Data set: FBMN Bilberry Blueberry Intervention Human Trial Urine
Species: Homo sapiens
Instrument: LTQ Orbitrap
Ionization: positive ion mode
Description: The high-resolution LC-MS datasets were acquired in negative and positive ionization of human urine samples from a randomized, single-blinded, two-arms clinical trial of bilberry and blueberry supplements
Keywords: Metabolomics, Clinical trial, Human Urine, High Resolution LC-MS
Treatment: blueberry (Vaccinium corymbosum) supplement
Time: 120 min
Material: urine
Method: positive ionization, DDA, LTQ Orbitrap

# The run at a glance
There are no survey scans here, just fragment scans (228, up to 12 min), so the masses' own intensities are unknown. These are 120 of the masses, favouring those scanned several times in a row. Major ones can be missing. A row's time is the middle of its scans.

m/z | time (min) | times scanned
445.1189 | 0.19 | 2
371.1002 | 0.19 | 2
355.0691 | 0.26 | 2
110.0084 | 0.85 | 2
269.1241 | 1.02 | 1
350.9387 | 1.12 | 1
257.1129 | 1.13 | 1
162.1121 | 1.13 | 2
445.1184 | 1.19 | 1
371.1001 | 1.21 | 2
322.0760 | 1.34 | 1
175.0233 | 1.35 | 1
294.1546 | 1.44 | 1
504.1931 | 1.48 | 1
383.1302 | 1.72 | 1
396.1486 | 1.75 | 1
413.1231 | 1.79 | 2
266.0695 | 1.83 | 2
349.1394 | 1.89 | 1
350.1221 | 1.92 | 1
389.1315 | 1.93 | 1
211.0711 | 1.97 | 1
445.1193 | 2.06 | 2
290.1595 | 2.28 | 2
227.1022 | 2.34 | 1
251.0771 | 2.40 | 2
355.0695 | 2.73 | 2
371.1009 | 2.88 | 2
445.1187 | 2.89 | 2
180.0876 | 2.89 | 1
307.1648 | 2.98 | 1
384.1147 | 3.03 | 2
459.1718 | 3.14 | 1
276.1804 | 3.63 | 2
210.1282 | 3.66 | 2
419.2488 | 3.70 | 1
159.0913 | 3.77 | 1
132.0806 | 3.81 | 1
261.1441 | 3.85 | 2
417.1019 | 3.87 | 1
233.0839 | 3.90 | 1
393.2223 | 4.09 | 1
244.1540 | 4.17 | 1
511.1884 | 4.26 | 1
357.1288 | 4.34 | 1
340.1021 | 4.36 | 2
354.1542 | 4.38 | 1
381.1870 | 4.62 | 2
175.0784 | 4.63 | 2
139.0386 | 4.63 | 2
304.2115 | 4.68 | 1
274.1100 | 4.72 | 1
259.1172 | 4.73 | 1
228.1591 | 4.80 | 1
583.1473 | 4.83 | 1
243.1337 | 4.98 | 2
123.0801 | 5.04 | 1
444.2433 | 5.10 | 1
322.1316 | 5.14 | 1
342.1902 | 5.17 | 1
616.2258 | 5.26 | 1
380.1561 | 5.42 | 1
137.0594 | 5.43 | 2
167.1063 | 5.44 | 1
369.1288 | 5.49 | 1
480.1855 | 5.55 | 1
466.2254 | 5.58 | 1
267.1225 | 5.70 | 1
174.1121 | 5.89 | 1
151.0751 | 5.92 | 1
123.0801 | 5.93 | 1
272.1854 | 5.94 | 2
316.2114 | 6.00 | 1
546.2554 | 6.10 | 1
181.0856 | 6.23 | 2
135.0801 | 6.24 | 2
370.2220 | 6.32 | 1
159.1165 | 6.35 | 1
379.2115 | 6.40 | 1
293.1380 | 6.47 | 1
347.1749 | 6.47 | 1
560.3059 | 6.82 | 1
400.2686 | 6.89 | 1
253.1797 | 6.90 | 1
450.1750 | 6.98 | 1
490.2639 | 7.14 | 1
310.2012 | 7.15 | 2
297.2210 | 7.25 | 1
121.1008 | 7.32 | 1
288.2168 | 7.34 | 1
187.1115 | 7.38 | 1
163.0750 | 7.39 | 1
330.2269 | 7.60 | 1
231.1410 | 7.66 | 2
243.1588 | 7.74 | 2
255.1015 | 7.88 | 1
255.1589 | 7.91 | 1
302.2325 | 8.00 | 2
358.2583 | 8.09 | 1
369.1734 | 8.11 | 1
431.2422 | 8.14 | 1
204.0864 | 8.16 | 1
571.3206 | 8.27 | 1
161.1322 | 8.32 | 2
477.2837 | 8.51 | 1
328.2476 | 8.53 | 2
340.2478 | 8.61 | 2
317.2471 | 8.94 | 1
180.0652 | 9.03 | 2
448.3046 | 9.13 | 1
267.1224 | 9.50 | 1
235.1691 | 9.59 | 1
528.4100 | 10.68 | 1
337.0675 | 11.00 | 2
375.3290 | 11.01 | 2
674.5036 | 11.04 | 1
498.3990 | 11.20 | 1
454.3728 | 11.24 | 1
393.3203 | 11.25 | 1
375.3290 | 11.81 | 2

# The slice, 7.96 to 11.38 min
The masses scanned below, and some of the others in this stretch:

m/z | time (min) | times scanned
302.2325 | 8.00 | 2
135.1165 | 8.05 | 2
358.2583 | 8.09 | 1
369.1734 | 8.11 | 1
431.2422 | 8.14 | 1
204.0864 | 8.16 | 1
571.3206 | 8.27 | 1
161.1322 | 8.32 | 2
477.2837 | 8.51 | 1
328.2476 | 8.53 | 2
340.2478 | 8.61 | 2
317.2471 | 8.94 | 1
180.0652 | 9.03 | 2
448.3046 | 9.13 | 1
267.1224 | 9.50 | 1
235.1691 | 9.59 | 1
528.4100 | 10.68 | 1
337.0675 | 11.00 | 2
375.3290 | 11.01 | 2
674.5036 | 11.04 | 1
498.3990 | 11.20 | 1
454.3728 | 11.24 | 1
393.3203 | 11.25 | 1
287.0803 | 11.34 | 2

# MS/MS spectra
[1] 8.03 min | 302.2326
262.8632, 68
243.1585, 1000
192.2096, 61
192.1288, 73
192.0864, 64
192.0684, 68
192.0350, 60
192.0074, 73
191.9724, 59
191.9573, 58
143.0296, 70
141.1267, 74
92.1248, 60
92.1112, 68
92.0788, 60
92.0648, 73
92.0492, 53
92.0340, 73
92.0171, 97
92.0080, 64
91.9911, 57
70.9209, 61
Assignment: Tentative composition C16H32NO4+.
Fragment ions: 92.0340: C2H6NO3+; 92.0492: C6H6N+; 141.1267: C9H17O+; 243.1585: C13H23O4+ loss of C3H9N

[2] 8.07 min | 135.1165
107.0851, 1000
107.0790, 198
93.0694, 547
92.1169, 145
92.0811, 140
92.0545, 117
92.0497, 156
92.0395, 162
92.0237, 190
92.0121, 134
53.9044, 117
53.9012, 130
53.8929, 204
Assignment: Composition C10H15+; not identified further. Much of the strong signal is not assigned to this ion.

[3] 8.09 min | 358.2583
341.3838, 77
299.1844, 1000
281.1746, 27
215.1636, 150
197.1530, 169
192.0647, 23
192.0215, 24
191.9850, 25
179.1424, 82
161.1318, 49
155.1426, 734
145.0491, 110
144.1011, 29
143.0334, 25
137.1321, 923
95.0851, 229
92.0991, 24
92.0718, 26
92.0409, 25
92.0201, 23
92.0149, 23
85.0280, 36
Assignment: Composition C19H36NO5+; not identified further.
Fragment ions: 95.0851: C7H11+; 137.1321: C10H17+; 145.0491: C6H9O4+; 155.1426: C10H19O+; 161.1318: C12H17+; 179.1424: C12H19O+; 197.1530: C12H21O2+; 215.1636: C12H23O3+; 299.1844: C16H27O5+ loss of C3H9N

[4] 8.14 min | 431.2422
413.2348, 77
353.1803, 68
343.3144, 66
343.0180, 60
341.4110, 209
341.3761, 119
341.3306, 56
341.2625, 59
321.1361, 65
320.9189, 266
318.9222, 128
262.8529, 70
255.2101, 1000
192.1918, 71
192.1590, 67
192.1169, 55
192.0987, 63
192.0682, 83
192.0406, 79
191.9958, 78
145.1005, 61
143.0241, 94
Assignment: Composition C25H35O6+; not identified further.
Fragment ions: 145.1005: C11H13+; 255.2101: C19H27+

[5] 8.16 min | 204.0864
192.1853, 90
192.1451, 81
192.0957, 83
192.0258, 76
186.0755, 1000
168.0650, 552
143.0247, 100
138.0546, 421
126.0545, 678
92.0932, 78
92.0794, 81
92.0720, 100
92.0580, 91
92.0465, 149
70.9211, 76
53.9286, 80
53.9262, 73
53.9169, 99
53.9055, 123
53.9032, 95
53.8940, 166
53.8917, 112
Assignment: Composition C8H14NO5+; not identified further.
Fragment ions: 126.0545: C6H8NO2+ loss of C2H6O3; 138.0546: C7H8NO2+; 168.0650: C8H10NO3+ loss of 2 H2O; 186.0755: C8H12NO4+ loss of H2O

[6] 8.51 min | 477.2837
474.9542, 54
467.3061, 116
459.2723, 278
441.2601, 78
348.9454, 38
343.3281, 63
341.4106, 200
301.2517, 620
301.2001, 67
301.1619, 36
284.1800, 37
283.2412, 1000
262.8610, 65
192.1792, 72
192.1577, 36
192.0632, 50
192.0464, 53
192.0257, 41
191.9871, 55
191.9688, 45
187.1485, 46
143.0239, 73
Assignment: Tentative composition C27H41O7+. This scan alone may not settle the call.
Fragment ions: 187.1485: C14H19+; 283.2412: C21H31+; 301.2001: C16H29O5+; 301.2517: C21H33O+; 459.2723: C27H39O6+ loss of H2O

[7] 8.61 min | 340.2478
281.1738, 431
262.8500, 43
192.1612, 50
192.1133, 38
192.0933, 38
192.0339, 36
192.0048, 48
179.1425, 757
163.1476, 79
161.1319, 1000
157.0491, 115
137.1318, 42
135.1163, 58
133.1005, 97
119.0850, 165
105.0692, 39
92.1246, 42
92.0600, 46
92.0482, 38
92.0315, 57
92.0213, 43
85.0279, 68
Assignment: Composition C19H34NO4+; not identified further. Likely class: Fatty Acyls.
Fragment ions: 85.0279: C4H5O2+; 119.0850: C9H11+; 133.1005: C10H13+; 135.1163: C10H15+; 137.1318: C10H17+; 157.0491: C7H9O4+; 161.1319: C12H17+; 163.1476: C12H19+; 179.1425: C12H19O+; 281.1738: C16H25O4+ loss of C3H9N

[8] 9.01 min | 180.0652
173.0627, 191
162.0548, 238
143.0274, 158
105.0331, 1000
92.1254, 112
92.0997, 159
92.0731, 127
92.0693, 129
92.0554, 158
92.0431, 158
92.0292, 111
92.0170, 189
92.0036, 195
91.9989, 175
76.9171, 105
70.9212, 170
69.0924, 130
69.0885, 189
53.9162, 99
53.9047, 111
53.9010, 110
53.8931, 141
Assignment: [M+H]+ of C9H9NO3; best candidate, uncertain: Hippuric acid, O=C(O)CNC(=O)c1ccccc1. Much of the strong signal is not assigned to this ion.

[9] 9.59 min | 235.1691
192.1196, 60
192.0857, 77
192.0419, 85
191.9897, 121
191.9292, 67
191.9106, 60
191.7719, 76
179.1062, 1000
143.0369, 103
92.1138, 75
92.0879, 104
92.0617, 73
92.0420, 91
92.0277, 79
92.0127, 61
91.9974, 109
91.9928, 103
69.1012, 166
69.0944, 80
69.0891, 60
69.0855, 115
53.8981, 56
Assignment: Composition C15H23O2+; not identified further.
Fragment ions: 179.1062: C11H15O2+ loss of C4H8

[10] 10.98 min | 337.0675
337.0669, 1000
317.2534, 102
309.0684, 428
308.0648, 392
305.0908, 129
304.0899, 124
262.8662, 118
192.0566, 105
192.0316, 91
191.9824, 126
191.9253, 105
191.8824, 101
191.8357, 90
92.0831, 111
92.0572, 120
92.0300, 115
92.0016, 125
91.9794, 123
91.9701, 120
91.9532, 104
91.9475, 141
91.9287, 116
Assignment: Tentative composition C17H14NaO6+. This scan alone may not settle the call.

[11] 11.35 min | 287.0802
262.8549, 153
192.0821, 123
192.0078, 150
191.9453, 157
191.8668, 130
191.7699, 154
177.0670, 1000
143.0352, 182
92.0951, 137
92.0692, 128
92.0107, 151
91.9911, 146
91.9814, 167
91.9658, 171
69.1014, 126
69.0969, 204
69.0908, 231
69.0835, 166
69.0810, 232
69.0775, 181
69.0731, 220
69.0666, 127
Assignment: Tentative composition C9H21O6P2+. This scan alone may not settle the call. Much of the strong signal is not assigned to this ion.

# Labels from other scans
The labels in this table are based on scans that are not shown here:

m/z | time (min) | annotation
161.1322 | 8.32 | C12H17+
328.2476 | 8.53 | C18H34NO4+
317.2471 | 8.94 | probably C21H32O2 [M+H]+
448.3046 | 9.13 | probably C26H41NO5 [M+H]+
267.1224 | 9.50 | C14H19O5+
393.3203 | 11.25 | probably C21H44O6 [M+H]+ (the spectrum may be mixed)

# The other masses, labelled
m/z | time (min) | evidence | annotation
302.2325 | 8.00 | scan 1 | tentatively C16H32NO4+
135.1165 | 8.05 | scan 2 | probably C10H15+ (the spectrum may be mixed)
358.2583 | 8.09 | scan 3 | C19H36NO5+
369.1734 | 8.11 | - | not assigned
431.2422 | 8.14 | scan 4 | C25H35O6+
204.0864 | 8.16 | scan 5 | C8H14NO5+
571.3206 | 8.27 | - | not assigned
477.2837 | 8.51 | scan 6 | tentatively C27H41O7+
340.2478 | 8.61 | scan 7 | C19H34NO4+
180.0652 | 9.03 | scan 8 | tentatively Hippuric acid, C9H9NO3 [M+H]+ (the spectrum may be mixed)
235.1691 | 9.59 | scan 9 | C15H23O2+
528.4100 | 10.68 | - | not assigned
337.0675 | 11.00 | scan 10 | tentatively C17H14NaO6+
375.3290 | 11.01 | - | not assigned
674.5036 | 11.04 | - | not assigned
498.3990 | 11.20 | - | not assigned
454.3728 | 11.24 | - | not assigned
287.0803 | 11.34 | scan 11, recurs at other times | tentatively C9H21O6P2+ (the spectrum may be mixed) (perhaps background, or a peak's tail)